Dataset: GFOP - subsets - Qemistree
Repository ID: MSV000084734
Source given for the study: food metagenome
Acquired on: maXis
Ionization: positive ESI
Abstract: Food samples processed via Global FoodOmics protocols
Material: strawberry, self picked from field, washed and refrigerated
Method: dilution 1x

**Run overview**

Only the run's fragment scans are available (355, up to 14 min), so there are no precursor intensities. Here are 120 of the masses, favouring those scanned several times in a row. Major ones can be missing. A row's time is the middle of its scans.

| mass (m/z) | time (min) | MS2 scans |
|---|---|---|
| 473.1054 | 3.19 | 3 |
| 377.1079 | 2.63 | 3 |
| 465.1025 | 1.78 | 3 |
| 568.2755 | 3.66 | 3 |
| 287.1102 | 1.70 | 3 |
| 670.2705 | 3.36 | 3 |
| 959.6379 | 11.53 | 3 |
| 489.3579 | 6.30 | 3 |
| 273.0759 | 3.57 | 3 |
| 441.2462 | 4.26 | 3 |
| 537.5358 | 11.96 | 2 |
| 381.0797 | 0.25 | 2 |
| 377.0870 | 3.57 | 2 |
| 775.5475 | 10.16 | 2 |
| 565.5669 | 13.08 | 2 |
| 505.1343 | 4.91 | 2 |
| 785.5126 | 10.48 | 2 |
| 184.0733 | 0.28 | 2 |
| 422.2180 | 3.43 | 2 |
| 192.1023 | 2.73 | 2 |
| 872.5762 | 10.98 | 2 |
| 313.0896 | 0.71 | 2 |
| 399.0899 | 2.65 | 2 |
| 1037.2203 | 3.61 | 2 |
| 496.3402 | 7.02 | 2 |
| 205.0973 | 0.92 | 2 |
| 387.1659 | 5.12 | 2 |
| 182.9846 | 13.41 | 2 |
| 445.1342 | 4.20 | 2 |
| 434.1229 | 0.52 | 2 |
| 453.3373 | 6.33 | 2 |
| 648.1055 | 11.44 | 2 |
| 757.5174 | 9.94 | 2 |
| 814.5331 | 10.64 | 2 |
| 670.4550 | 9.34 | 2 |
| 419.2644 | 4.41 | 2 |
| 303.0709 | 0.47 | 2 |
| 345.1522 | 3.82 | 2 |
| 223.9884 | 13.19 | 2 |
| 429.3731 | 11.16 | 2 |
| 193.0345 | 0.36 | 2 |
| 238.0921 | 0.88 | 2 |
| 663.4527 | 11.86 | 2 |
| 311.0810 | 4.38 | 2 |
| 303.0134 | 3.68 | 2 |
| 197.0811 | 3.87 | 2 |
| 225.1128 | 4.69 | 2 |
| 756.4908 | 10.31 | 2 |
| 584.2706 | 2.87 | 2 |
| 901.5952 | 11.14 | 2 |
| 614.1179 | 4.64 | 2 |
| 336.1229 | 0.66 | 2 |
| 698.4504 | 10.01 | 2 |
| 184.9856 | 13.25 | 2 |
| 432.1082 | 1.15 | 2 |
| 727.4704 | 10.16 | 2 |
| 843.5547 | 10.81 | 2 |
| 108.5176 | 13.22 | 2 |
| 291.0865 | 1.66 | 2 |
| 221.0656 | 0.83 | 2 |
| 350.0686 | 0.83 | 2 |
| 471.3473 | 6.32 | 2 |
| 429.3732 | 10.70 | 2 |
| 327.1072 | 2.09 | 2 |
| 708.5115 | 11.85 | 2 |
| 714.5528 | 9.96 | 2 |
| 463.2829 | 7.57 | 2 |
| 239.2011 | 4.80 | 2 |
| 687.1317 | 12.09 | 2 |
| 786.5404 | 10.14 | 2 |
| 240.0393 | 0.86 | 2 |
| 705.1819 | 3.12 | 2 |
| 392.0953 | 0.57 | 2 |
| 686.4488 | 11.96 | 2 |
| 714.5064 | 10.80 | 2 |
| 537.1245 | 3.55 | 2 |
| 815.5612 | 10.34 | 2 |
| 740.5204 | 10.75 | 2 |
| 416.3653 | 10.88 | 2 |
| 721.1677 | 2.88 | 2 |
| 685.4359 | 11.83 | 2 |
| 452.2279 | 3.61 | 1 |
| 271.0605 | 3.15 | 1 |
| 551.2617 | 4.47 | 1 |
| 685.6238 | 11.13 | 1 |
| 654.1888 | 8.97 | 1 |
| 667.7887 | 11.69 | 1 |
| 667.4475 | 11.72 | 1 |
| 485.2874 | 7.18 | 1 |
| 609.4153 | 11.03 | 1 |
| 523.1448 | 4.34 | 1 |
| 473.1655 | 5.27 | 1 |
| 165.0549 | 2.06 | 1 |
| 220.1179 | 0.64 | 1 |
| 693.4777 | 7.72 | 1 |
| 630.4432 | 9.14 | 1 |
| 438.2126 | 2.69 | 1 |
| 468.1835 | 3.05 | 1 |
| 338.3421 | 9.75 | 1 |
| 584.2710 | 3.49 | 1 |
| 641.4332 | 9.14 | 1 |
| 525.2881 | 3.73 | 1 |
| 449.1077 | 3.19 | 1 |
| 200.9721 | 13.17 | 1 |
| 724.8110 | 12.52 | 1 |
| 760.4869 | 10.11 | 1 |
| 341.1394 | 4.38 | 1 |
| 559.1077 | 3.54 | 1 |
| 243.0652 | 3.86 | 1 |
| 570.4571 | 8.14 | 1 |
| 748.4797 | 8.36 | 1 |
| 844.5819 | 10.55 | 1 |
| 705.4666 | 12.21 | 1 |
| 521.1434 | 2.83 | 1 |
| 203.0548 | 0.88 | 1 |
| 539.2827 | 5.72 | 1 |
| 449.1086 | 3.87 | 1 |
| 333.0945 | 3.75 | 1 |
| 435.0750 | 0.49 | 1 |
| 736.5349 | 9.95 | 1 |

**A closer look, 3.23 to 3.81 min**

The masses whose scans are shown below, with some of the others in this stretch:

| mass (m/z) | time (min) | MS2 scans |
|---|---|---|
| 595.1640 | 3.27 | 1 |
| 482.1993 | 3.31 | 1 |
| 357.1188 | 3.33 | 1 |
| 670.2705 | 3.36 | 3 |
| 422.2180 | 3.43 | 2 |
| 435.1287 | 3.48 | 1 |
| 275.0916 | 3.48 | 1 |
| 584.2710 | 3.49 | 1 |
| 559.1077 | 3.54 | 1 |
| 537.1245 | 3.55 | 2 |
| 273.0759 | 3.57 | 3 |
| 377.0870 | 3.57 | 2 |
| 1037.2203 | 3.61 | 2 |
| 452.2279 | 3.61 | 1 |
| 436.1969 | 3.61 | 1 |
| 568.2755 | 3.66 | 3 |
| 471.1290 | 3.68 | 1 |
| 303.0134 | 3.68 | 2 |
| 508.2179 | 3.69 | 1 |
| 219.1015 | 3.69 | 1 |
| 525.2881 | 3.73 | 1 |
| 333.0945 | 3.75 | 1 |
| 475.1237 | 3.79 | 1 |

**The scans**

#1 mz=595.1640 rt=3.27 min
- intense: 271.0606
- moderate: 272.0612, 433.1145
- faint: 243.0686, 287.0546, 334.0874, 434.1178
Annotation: Fragments: 433.1145 C21H21O10+, 287.0546 C15H11O6+, 271.0606 C15H11O5+. Composition C27H31O15+; not identified further. Confidence 1.00. Likely class: Flavonoids.
Structure candidates for C27H31O15 [M]+, most likely first:
- 10% Pelargonidin-3,5-di-beta-D-glucoside, OCC1OC(Oc2cc3c(OC4OC(CO)C(O)C(O)C4O)cc(O)cc3[o+]c2-c2ccc(O)cc2)C(O)C(O)C1O
- 90% other

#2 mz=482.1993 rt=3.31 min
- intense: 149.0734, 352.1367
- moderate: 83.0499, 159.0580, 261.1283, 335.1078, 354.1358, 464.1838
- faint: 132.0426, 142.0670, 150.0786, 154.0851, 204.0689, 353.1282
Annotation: Ion C19H36N3O7S2+, likely [M+H]+ of C19H35N3O7S2; structure open. Confidence 0.86. Likely class: Carboxylic acids and derivatives.

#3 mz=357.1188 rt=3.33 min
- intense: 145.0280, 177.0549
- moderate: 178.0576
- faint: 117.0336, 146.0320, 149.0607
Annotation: Ion C16H21O9+, likely [M+H]+ of C16H20O9; structure open. Confidence 0.99. Likely class: Cinnamic acids and derivatives.
Structure candidates for C16H20O9 [M+H]+, most likely first:
- 20% Feruloyl Hexoside, COc1cc(C=CC(=O)OC2OC(CO)C(O)C(O)C2O)ccc1O
- 8% HY-N2723, COc1cc(C=CC(=O)OCC2OC(O)C(O)C(O)C2O)ccc1O
- 72% other

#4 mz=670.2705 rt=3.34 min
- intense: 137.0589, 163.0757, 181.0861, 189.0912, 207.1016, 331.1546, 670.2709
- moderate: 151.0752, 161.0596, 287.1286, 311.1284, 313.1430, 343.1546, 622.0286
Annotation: Ion C31H44NO15+, likely [M+NH4]+ of C31H40O15; structure open. Confidence 0.95.

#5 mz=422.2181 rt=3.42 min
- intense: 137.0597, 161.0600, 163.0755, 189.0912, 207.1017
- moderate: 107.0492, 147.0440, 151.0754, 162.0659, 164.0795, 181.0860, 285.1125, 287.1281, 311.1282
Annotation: Ion C22H32NO7+, likely [M+NH4]+ of C22H28O7; structure open. Confidence 0.98.

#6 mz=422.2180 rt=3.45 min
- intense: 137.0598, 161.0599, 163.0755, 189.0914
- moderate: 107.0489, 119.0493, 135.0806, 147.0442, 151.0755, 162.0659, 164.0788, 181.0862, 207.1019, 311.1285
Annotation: Ion C22H32NO7+, likely [M+NH4]+ of C22H28O7; structure open. Confidence 0.98.

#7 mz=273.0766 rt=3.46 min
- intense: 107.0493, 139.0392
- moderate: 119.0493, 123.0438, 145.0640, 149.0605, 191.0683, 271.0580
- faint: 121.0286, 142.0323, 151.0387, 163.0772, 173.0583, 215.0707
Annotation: Ion C15H13O5+, likely [M+H]+ of C15H12O5; structure open. Confidence 0.88.

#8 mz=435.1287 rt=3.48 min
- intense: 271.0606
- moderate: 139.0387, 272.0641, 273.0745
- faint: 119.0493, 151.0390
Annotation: Peaks explained: 271.0606 C15H11O5+, 139.0387 C7H7O3+. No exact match. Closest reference: Hovetrichoside C, O=C1c2c(OC3OC(CO)C(O)C(O)C3O)cc(O)cc2OC1(O)Cc1ccc(O)cc1 ([M+H-H2O]+ 433.1129), shifted by +2.0157 (+H2). 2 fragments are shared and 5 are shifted. That gives C21H23O10+. The formula is firmer than the structure.

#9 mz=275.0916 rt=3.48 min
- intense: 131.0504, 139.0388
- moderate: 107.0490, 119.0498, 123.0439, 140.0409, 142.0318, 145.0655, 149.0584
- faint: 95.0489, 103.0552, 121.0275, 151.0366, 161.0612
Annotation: Assigned product ions: 145.0655 C10H9O+, 139.0388 C7H7O3+, 123.0439 C7H7O2+, 119.0498 C8H7O+, 107.0490 C7H7O+, 103.0552 C8H7+. [M+H]+ of C15H14O5; best candidate, uncertain: Afzelechin, Oc1ccc(C2Oc3cc(O)cc(O)c3CC2O)cc1. Confidence 0.66. Likely class: Flavonoids.
Structure candidates for C15H14O5 [M+H]+, most likely first:
- 66% Afzelechin, Oc1ccc(C2Oc3cc(O)cc(O)c3CC2O)cc1
- 4% Apiforol, Oc1ccc(C2CC(O)c3c(O)cc(O)cc3O2)cc1
- 4% Luteoliflavan, Oc1cc(O)c2c(c1)OC(c1ccc(O)c(O)c1)CC2
- 26% other

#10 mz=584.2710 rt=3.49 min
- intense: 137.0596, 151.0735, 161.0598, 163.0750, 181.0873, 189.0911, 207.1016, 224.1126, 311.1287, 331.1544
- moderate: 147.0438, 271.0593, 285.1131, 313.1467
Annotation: Composition C28H42NO12+; not identified further. Confidence 0.99.

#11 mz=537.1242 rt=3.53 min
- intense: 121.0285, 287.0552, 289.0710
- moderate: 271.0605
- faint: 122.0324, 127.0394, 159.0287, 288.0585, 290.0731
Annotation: Ion C24H25O14+, likely [M+H]+ of C24H24O14; structure open. Confidence 0.97.
Structure candidates for C24H24O14 [M+H]+, most likely first:
- 11% O=C(O)CC(=O)OCC1OC(OC2=C(c3ccc(O)c(O)c3)OC3C=C(O)C=C(O)C3=C2)C(O)C(O)C1O
- 5% O=C(O)CC(=O)OCC1OC(Oc2cc(O)cc(O)c2C(=O)CC(=O)c2ccc(O)cc2)C(O)C(O)C1O (in silico)
- 84% other

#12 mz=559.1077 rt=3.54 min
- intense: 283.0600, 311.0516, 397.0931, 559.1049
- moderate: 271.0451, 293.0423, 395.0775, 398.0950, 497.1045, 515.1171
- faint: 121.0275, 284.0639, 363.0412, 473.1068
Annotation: Comes out with scan 11, and the two masses fit one molecule, C24H24O14, as [M+H]+ there and [M+Na]+ here. That would make the ion C24H24NaO14+.

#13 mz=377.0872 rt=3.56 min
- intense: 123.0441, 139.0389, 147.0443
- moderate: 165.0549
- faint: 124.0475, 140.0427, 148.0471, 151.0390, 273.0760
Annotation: Assigned ions: 165.0549 C9H9O3+, 147.0443 C9H7O2+, 139.0389 C7H7O3+, 123.0441 C7H7O2+. Ion C18H17O9+, likely [M+H]+ of C18H16O9; structure open. Confidence 0.99. Likely class: Flavonoids.
Structure candidates for C18H16O9 [M+H]+, most likely first:
- 18% O=C(O)CC(=O)OC1Cc2c(O)cc(O)cc2OC1c1ccc(O)c(O)c1 (in silico)
- 82% other

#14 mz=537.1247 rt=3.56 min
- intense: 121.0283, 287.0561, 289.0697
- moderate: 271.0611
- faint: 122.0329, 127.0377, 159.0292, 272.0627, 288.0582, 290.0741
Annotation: Assigned product ions: 289.0697 C15H13O6+, 287.0561 C15H11O6+, 271.0611 C15H11O5+, 121.0283 C7H5O2+. Composition C24H25O14+; not identified further. Confidence 0.99.

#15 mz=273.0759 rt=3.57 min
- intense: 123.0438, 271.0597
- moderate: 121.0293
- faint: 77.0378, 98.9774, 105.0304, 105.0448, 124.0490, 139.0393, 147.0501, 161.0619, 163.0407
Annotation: Assigned product ions: 139.0393 C7H7O3+, 123.0438 C7H7O2+, 121.0293 C7H5O2+, 77.0378 C6H5+. Composition C15H13O5+; not identified further. Confidence 0.97.

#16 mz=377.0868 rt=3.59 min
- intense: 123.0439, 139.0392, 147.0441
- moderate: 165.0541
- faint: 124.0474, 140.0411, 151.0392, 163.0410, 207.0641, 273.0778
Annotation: Fragments: 165.0541 C9H9O3+, 151.0392 C8H7O3+, 147.0441 C9H7O2+, 139.0392 C7H7O3+, 123.0439 C7H7O2+. Ion C18H17O9+, likely [M+H]+ of C18H16O9; structure open. Confidence 0.99. Likely class: Flavonoids.
Structure candidates for C18H16O9 [M+H]+, most likely first:
- 18% O=C(O)CC(=O)OC1Cc2c(O)cc(O)cc2OC1c1ccc(O)c(O)c1 (in silico)
- 82% other

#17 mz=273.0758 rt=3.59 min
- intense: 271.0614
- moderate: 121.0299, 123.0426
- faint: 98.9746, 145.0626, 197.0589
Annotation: Tentative composition C15H13O5+.

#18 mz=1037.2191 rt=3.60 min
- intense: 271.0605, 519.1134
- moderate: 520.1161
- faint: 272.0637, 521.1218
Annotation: Peaks explained: 519.1134 C24H23O13+, 271.0605 C15H11O5+. Composition C48H45O26+; not identified further. Confidence 0.96.

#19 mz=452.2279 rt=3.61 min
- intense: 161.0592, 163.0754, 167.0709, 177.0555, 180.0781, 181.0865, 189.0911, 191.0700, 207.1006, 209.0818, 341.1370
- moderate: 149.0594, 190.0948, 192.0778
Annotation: Assigned product ions: 189.0911 C12H13O2+, 163.0754 C10H11O2+. Ion C23H34NO8+, likely [M+NH4]+ of C23H30O8; structure open. Confidence 0.71.

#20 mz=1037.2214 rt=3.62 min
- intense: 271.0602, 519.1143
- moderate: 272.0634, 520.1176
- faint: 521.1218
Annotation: Composition C48H45O26+; not identified further. Confidence 0.96.

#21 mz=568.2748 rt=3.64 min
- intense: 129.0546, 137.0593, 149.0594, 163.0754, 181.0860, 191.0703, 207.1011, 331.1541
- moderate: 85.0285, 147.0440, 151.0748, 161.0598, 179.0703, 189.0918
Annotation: Ion C28H42NO11+, likely [M+NH4]+ of C28H38O11; structure open. Confidence 0.96.

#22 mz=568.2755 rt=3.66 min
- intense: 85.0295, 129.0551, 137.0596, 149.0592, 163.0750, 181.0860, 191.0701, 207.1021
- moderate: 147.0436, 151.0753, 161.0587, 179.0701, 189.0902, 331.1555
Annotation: Fragment formulas: 181.0860 C10H13O3+, 149.0592 C9H9O2+. Ion C28H42NO11+, likely [M+NH4]+ of C28H38O11; structure open. Confidence 0.96.

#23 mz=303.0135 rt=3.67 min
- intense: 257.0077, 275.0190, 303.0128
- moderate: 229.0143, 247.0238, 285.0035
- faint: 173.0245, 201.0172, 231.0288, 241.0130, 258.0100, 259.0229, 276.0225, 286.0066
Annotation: Assigned ions: 275.0190 C13H7O7+, 259.0229 C13H7O6+, 247.0238 C12H7O6+, 231.0288 C12H7O5+. Level 2: Ellagic acid | C14H6O8 | [M+H]+ | O=c1oc2c(O)c(O)cc3c(=O)oc4c(O)c(O)cc1c4c23 Stereochemistry is not determined. (Tannins)

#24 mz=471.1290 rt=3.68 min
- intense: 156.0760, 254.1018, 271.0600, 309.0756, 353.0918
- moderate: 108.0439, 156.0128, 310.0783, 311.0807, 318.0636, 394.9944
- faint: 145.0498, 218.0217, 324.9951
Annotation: Neutral losses: C6H10O5 to 309.0756. Small ions: 145.0498 C6H9O4+.

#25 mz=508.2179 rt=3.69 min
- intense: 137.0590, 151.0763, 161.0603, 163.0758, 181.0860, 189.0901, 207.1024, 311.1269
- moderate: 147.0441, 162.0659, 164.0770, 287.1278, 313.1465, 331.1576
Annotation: Ion C25H34NO10+, likely [M+NH4]+ of C25H30O10; structure open. Confidence 0.85.

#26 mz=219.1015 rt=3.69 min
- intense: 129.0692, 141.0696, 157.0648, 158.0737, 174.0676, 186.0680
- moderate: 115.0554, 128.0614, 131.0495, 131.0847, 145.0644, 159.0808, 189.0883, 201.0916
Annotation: Composition C13H15O3+; not identified further. Confidence 1.00.

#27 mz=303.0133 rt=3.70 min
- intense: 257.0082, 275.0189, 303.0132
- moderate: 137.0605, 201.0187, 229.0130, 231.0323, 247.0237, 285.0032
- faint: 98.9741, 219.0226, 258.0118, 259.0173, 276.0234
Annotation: Neutral losses: H2O to 285.0032, CO to 275.0189, CH2O2 to 257.0082, C2H2O3 to 229.0130. Fragments: 275.0189 C13H7O7+, 247.0237 C12H7O6+. Likely Ellagic acid, O=c1oc2c(O)c(O)cc3c(=O)oc4c(O)c(O)cc1c4c23 (C14H6O8, [M+H]+). Confidence 0.81.
Structure candidates for C14H6O8 [M+H]+, most likely first:
- 81% Ellagic acid, O=c1oc2c(O)c(O)cc3c(=O)oc4c(O)c(O)cc1c4c23
- 19% other

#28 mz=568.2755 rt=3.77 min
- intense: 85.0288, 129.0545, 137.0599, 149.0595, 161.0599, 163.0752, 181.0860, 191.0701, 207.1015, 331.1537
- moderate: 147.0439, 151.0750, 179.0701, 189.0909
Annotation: Peaks explained: 181.0860 C10H13O3+, 149.0595 C9H9O2+, 137.0599 C8H9O2+. Ion C28H42NO11+, likely [M+NH4]+ of C28H38O11; structure open. Confidence 0.96.

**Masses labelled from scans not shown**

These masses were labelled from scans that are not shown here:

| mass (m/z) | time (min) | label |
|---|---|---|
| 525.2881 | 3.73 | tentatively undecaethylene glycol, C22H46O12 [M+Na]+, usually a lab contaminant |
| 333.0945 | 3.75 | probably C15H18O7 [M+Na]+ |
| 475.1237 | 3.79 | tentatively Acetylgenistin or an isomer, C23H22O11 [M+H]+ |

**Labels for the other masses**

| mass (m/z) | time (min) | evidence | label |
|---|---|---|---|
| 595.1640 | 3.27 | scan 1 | C27H31O15+ |
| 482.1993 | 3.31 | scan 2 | probably C19H35N3O7S2 [M+H]+ |
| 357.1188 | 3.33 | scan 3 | probably C16H20O9 [M+H]+ |
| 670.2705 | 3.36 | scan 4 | probably C31H40O15 [M+NH4]+ |
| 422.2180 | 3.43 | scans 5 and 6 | probably C22H28O7 [M+NH4]+ |
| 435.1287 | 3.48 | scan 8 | C21H23O10+ |
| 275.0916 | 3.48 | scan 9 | tentatively Afzelechin, C15H14O5 [M+H]+ |
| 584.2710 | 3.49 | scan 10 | C28H42NO12+ |
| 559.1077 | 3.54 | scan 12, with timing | probably [M+Na]+ of the molecule that gives 537.1245 (C24H24O14) |
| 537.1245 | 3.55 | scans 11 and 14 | probably C24H24O14 [M+H]+ |
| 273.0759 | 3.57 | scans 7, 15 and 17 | probably C15H12O5 [M+H]+ |
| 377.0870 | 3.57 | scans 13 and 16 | probably C18H16O9 [M+H]+ |
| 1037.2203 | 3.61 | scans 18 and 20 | C48H45O26+ |
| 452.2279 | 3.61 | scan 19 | probably C23H30O8 [M+NH4]+ |
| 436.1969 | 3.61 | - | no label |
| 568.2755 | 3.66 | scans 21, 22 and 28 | probably C28H38O11 [M+NH4]+ |
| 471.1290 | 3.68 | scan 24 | no label |
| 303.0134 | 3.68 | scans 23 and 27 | putatively Ellagic acid, C14H6O8 [M+H]+ |
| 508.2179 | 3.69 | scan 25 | probably C25H30O10 [M+NH4]+ |
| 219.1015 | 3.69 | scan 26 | C13H15O3+ |

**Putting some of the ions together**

- At 3.55 min, 2 masses probably come from one molecule, C24H24O14: 537.1245 [M+H]+ and 559.1077 [M+Na]+.